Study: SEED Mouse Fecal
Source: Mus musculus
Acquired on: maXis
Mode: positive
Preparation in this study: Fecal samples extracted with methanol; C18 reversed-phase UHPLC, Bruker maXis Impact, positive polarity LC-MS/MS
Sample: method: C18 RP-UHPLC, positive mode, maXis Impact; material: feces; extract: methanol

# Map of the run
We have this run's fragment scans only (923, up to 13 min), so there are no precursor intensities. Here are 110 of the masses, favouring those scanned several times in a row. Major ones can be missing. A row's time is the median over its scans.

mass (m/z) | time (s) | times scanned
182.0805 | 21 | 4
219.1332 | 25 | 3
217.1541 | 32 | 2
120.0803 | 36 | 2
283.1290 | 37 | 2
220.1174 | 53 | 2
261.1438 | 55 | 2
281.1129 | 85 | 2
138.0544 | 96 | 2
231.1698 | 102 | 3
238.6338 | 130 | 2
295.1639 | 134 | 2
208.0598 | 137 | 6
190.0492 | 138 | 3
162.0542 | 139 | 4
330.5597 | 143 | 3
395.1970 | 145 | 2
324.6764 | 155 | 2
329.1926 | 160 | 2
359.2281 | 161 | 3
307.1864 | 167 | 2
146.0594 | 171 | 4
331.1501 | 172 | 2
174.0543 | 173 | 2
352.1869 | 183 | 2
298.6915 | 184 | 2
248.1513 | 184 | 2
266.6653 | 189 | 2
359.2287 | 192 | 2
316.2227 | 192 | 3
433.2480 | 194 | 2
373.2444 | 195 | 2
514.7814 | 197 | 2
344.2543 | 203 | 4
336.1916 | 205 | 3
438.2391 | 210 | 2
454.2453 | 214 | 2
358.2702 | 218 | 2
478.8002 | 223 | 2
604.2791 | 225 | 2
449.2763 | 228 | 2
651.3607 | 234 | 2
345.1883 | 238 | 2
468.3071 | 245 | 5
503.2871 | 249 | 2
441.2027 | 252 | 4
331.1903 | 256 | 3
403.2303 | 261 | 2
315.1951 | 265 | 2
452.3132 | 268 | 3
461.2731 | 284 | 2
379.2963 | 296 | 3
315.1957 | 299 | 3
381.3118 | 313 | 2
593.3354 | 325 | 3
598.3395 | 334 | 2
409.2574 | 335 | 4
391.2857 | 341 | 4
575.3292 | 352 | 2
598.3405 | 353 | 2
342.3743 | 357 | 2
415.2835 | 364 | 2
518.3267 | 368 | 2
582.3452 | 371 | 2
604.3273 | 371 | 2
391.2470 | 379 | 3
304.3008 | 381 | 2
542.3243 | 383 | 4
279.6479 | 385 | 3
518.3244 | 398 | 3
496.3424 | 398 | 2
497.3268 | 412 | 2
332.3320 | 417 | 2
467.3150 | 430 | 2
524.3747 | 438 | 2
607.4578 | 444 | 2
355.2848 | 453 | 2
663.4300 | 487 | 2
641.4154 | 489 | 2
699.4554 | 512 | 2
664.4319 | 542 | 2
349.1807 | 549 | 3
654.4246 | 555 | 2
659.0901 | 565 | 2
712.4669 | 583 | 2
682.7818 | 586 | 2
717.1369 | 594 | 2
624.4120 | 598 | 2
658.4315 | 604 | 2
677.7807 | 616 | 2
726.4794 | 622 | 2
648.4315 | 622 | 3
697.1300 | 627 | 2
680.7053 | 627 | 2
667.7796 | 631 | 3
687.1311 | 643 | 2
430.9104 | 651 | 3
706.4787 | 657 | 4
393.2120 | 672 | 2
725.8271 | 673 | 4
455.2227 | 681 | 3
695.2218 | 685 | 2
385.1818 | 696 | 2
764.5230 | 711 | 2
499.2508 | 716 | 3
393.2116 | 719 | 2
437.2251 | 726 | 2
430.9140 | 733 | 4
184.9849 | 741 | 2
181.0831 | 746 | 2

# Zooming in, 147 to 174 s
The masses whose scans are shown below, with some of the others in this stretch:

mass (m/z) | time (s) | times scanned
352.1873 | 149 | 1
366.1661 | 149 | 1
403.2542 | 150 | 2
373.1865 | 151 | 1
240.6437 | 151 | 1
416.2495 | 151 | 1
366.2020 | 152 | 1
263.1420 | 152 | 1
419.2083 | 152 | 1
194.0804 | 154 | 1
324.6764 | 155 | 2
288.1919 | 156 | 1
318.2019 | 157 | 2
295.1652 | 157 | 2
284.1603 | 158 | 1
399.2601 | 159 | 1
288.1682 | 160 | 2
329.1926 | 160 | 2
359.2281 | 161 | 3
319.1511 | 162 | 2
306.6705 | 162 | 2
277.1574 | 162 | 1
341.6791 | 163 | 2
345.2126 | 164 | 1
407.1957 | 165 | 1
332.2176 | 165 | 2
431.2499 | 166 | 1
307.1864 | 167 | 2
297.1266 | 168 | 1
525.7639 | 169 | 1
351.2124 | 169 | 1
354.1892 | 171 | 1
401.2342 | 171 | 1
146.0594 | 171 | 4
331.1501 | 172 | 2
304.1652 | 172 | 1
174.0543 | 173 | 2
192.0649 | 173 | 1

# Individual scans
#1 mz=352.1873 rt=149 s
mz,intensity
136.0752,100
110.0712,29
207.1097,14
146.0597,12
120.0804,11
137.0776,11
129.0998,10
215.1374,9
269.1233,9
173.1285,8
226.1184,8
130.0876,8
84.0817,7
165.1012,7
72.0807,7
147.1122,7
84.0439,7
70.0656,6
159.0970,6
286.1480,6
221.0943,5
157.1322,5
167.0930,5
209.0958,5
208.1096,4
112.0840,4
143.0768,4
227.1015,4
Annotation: Fragments: 146.0597 C9H8NO+, 136.0752 C8H10NO+, 120.0804 C8H10N+, 110.0712 C5H8N3+. Ion C17H26N3O5+, likely [M+H]+ of C17H25N3O5; structure open.
Chance of each structure for C17H25N3O5 [M+H]+:
- Tyr-Ala-Val, CC(NC(=O)C(N)Cc1ccc(O)cc1)C(=O)NC(C(=O)O)C(C)C: 23%
- Ala-Tyr-Val, CC(N)C(=O)NC(Cc1ccc(O)cc1)C(=O)NC(C(=O)O)C(C)C: 17%
- Tyr-Gly-Leu, CC(C)CC(NC(=O)CNC(=O)C(N)Cc1ccc(O)cc1)C(=O)O: 6%
- Val-Tyr-Ala, CC(NC(=O)C(Cc1ccc(O)cc1)NC(=O)C(N)C(C)C)C(=O)O: 4%
- Tyr-Val-Ala, CC(NC(=O)C(NC(=O)C(N)Cc1ccc(O)cc1)C(C)C)C(=O)O: 4%
- something else: 46%

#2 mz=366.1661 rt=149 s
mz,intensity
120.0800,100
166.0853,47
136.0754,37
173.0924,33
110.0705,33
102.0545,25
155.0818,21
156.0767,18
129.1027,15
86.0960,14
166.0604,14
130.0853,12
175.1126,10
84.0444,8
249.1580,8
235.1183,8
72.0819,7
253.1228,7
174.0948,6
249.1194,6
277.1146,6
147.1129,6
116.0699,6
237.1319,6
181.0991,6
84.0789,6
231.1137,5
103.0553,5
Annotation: Fragments: 166.0853 C9H12NO2+, 136.0754 C8H10NO+, 120.0800 C8H10N+. [M+H]+ of C17H23N3O6; a weak lead is Glu-Ala-Phe, CC(NC(=O)C(N)CCC(=O)O)C(=O)NC(Cc1ccccc1)C(=O)O or something close to it.

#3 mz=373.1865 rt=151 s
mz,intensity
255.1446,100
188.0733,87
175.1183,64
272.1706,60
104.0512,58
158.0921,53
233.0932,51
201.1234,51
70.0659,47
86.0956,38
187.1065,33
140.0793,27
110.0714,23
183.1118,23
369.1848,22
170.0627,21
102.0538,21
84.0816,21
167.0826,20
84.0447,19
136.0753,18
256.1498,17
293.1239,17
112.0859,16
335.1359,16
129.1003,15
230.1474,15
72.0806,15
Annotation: Low-mass fragments fit 102.0538 C4H8NO2+, 86.0956 C5H12N+, 84.0816 C5H10N+, 84.0447 C4H6NO+, 70.0659 C4H8N+. Often a marker: 86.0956 (leucine or isoleucine immonium), 84.0816 (lysine or pipecolate immonium), 84.0447 (glutamate or glutamine fragment); isomers are possible.

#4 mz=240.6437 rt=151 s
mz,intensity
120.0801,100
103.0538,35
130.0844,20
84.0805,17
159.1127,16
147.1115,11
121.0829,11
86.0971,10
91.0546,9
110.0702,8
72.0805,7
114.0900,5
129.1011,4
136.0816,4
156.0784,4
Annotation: Not annotated.

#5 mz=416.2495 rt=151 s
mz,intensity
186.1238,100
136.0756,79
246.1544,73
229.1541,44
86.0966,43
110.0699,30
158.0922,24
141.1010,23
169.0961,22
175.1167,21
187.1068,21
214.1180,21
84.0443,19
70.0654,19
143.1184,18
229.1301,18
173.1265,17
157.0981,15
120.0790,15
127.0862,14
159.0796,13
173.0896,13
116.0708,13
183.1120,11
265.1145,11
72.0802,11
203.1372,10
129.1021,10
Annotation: Low-mass fragments fit 143.1184 C7H15N2O+, 116.0708 C5H10NO2+, 86.0966 C5H12N+, 84.0443 C4H6NO+, 70.0654 C4H8N+. Often a marker: 86.0966 (leucine or isoleucine immonium), 84.0443 (glutamate or glutamine fragment), 70.0654 (proline immonium); isomers are possible.

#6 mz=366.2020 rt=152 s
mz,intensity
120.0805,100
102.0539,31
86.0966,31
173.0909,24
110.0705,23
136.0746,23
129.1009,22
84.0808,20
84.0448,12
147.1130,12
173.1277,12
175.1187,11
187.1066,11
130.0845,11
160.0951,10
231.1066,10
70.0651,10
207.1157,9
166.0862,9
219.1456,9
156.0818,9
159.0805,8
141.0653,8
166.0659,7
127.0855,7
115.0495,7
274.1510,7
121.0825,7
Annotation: Assigned product ions: 120.0805 C8H10N+, 102.0539 C4H8NO2+, 86.0966 C5H12N+. Ion formula probably C18H28N3O5+.
Chance of each structure for C18H27N3O5 [M+H]+:
- Leu-Ser-Phe, CC(C)CC(N)C(=O)NC(CO)C(=O)NC(Cc1ccccc1)C(=O)O: 20%
- Ser-Leu-Phe, CC(C)CC(NC(=O)C(N)CO)C(=O)NC(Cc1ccccc1)C(=O)O: 14%
- Leu-Phe-Ser, CC(C)CC(N)C(=O)NC(Cc1ccccc1)C(=O)NC(CO)C(=O)O: 3%
- Ser-Phe-Leu, CC(C)CC(NC(=O)C(Cc1ccccc1)NC(=O)C(N)CO)C(=O)O: 3%
- something else: 60%

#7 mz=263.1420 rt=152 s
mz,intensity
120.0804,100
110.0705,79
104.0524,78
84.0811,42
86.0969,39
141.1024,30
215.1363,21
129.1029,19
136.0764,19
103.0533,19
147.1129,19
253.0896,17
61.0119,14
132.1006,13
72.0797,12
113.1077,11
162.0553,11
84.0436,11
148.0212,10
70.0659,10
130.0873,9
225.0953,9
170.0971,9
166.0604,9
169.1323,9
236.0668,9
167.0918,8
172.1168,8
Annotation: Ion C11H23N2O3S+, likely [M+H]+ of C11H22N2O3S; structure open. A better scan would help confirm this.
Chance of each structure for C11H22N2O3S [M+H]+:
- methionylisoleucine, CCC(C)C(NC(=O)C(N)CCSC)C(=O)O: 29%
- CSCCC(N)C(=O)NC(C(=O)O)C(C)(C)C: 4%
- Met-Leu, CSCCC(N)C(=O)NC(CC(C)C)C(=O)O: 3%
- something else: 64%

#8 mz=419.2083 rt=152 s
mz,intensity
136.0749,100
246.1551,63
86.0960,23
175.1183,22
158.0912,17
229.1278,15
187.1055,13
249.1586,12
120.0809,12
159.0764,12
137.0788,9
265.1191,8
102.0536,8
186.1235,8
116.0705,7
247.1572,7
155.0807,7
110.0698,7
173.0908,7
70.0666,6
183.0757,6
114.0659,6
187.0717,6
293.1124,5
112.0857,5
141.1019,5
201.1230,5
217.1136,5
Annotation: Low-mass fragments fit 120.0809 C8H10N+, 116.0705 C5H10NO2+, 102.0536 C4H8NO2+, 86.0960 C5H12N+. Often a marker: 86.0960 (leucine or isoleucine immonium); isomers are possible.

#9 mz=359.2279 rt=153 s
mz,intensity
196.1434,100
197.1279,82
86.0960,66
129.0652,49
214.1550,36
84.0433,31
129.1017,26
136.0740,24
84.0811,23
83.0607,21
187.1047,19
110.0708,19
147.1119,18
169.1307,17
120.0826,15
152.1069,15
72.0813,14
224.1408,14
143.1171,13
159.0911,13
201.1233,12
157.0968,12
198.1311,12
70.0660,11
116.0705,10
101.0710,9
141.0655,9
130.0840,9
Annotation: Fragments: 197.1279 C10H17N2O2+, 196.1434 C10H18N3O+, 86.0960 C5H12N+. [M+H]+ of C16H30N4O5; a weak lead is Gln-Leu-Val, CC(C)CC(NC(=O)C(N)CCC(N)=O)C(=O)NC(C(=O)O)C(C)C or something close to it.
Chance of each structure for C16H30N4O5 [M+H]+:
- Gln-Leu-Val, CC(C)CC(NC(=O)C(N)CCC(N)=O)C(=O)NC(C(=O)O)C(C)C: 15%
- Gln-Ile-Val, CCC(C)C(NC(=O)C(N)CCC(N)=O)C(=O)NC(C(=O)O)C(C)C: 4%
- something else: 81%

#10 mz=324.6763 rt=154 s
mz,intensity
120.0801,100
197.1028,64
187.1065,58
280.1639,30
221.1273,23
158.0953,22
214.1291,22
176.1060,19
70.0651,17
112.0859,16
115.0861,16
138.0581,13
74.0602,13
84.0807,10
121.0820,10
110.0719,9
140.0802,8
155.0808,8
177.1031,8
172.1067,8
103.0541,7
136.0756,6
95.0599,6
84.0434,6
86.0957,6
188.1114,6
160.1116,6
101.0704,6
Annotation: Low-mass fragments fit 115.0861 C5H11N2O+, 103.0541 C8H7+, 84.0807 C5H10N+, 74.0602 C3H8NO+, 70.0651 C4H8N+. Often a marker: 70.0651 (proline immonium); isomers are possible.

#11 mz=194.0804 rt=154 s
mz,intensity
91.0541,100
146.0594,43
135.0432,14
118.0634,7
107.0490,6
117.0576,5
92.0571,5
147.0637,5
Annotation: Ion C10H12NO3+, likely [M+H]+ of C10H11NO3; structure open.
Chance of each structure for C10H11NO3 [M+H]+:
- Phenylacetylglycine, O=C(O)CNC(=O)Cc1ccccc1: 24%
- something else: 76%

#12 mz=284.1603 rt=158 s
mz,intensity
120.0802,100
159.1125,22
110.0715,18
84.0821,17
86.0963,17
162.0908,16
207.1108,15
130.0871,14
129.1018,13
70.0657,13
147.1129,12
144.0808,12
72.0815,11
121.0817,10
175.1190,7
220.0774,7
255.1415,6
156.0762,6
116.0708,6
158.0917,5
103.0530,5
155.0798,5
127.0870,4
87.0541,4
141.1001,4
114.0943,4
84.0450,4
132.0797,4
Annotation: Candidate ion formulas, none certain: C13H22N3O4+, score 0.33. Low-mass fragments fit 144.0808 C10H10N+, 130.0871 C6H12NO2+, 120.0802 C8H10N+, 86.0963 C5H12N+, 70.0657 C4H8N+. Often a marker: 120.0802 (phenylalanine immonium), 86.0963 (leucine or isoleucine immonium); isomers are possible.

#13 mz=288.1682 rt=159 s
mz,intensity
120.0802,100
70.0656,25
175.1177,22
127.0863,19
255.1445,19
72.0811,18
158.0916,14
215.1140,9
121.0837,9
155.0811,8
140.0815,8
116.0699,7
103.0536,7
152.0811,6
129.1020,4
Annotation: Low-mass fragments fit 120.0802 C8H10N+, 116.0699 C5H10NO2+, 72.0811 C4H10N+, 70.0656 C4H8N+. Often a marker: 120.0802 (phenylalanine immonium), 70.0656 (proline immonium); isomers are possible.

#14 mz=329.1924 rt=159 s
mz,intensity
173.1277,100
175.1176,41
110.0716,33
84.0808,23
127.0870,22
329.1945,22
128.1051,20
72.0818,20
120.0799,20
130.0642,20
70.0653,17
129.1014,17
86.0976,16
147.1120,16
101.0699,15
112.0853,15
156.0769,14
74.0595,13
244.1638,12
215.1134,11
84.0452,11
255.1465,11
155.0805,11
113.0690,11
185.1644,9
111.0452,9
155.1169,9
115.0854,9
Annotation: Candidate ion formulas, none certain: C13H25N6O4+, score 0.21. Low-mass fragments fit 147.1120 C6H15N2O2+, 86.0976 C5H12N+, 84.0808 C5H10N+, 72.0818 C4H10N+, 70.0653 C4H8N+. Often a marker: 86.0976 (leucine or isoleucine immonium), 84.0808 (lysine or pipecolate immonium), 70.0653 (proline immonium); isomers are possible.

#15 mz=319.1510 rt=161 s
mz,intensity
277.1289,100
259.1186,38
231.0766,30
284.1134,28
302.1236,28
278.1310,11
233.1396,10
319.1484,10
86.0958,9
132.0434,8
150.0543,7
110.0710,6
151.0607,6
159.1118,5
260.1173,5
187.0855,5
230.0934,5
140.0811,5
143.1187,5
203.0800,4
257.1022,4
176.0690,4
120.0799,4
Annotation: Ion formula probably C14H19N6O3+. A better scan would help confirm this.

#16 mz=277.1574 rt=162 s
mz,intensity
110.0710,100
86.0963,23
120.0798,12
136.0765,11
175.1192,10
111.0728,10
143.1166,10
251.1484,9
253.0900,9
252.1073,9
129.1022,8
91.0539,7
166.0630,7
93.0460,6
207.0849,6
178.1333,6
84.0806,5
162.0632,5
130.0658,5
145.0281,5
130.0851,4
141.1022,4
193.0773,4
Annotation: Ion formula probably C12H25N2O3S+. A better scan would help confirm this. Much of the strong signal is not assigned to this ion.

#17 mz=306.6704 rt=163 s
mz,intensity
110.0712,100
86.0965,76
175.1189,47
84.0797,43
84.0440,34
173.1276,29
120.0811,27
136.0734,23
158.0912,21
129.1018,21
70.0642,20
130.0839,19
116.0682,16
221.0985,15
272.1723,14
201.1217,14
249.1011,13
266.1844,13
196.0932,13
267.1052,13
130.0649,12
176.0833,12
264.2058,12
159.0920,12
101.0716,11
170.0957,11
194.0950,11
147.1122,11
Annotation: Low-mass fragments fit 101.0716 C4H9N2O+, 86.0965 C5H12N+, 84.0797 C5H10N+, 84.0440 C4H6NO+, 70.0642 C4H8N+. Often a marker: 86.0965 (leucine or isoleucine immonium), 84.0797 (lysine or pipecolate immonium), 84.0440 (glutamate or glutamine fragment); isomers are possible.

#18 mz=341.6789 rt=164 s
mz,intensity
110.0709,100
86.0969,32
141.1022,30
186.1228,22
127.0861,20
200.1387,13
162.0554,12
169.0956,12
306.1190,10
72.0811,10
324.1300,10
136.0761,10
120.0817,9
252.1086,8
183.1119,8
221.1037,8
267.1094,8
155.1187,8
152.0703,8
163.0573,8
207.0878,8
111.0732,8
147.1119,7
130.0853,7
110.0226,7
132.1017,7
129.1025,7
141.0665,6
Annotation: Low-mass fragments fit 136.0761 C8H10NO+, 120.0817 C8H10N+, 86.0969 C5H12N+, 72.0811 C4H10N+. Often a marker: 86.0969 (leucine or isoleucine immonium); isomers are possible.

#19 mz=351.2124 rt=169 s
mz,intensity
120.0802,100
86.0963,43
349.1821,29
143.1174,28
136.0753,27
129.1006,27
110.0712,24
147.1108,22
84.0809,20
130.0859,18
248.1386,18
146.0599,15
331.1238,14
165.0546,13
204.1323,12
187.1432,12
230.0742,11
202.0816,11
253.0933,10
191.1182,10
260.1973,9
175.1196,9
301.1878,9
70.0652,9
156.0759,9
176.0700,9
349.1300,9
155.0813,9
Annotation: Low-mass fragments fit 120.0802 C8H10N+, 86.0963 C5H12N+, 84.0809 C5H10N+, 70.0652 C4H8N+. Often a marker: 120.0802 (phenylalanine immonium), 84.0809 (lysine or pipecolate immonium); isomers are possible.

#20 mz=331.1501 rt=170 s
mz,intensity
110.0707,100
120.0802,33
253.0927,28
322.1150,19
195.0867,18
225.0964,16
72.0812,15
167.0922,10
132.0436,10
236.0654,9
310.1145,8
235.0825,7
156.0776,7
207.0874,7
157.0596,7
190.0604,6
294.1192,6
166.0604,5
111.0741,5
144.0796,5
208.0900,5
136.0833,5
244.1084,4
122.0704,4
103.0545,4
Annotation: Low-mass fragments fit 120.0802 C8H10N+, 72.0812 C4H10N+. Often a marker: 120.0802 (phenylalanine immonium); isomers are possible.

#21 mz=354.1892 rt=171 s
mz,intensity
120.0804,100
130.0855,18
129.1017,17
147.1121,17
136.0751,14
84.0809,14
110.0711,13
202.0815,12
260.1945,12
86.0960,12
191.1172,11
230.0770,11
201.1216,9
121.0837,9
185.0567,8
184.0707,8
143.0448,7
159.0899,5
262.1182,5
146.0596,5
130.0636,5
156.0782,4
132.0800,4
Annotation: Low-mass fragments fit 147.1121 C6H15N2O2+, 120.0804 C8H10N+, 86.0960 C5H12N+, 84.0809 C5H10N+. Often a marker: 120.0804 (phenylalanine immonium); isomers are possible.

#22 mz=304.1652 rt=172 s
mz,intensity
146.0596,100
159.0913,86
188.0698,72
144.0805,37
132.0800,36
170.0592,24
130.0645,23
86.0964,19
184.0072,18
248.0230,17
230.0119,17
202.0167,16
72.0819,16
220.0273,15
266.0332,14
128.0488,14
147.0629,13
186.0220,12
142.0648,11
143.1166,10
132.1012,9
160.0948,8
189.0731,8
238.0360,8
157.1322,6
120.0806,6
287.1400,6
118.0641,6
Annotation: Peaks explained: 188.0698 C11H10NO2+, 170.0592 C11H8NO+, 159.0913 C10H11N2+, 146.0596 C9H8NO+, 144.0805 C10H10N+, 132.0800 C9H10N+. [M+H]+ of C16H21N3O3; a weak lead is Val-trp, CC(C)C(N)C(=O)NC(Cc1c[nH]c2ccccc12)C(=O)O or something close to it. Likely class: Carboxylic acids and derivatives.

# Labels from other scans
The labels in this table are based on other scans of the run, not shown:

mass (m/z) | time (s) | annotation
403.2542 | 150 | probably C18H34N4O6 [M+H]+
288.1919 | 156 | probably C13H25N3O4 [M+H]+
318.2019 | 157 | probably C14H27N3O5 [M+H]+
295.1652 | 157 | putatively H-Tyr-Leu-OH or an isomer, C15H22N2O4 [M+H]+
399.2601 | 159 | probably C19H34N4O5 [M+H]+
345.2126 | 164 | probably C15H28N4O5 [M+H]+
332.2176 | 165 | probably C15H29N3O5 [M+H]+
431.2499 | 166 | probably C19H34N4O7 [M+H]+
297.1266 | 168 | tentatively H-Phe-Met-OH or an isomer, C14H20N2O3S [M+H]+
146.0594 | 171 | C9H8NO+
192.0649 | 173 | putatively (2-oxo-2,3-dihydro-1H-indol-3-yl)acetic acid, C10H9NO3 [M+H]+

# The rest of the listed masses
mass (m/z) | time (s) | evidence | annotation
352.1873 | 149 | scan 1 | probably C17H25N3O5 [M+H]+
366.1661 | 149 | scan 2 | tentatively Glu-Ala-Phe or an isomer, C17H23N3O6 [M+H]+
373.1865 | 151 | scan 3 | unknown
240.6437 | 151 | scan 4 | unknown
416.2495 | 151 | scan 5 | unknown
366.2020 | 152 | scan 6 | tentatively C18H28N3O5+
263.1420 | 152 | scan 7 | probably C11H22N2O3S [M+H]+
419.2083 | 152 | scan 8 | unknown
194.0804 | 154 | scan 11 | probably C10H11NO3 [M+H]+
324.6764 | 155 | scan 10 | unknown
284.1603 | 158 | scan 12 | unknown
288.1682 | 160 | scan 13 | unknown
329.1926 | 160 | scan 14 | unknown
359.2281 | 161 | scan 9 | tentatively Gln-Leu-Val or an isomer, C16H30N4O5 [M+H]+
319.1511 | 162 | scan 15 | tentatively C14H19N6O3+
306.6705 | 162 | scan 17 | unknown
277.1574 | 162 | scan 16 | tentatively C12H25N2O3S+ (the spectrum may be mixed)
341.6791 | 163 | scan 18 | unknown
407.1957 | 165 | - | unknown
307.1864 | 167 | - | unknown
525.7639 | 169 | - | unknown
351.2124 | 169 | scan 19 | unknown
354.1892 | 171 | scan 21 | unknown
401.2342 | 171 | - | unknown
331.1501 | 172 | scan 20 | unknown
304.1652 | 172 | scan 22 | tentatively Val-trp or an isomer, C16H21N3O3 [M+H]+
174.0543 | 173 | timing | probably [M+H-H2O]+ of the molecule that gives 192.0649 (putatively (2-oxo-2,3-dihydro-1H-indol-3-yl)acetic acid)

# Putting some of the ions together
- At 173 s, 2 masses probably come from one molecule, putatively (2-oxo-2,3-dihydro-1H-indol-3-yl)acetic acid (C10H9NO3): 192.0649 [M+H]+ and 174.0543 [M+H-H2O]+.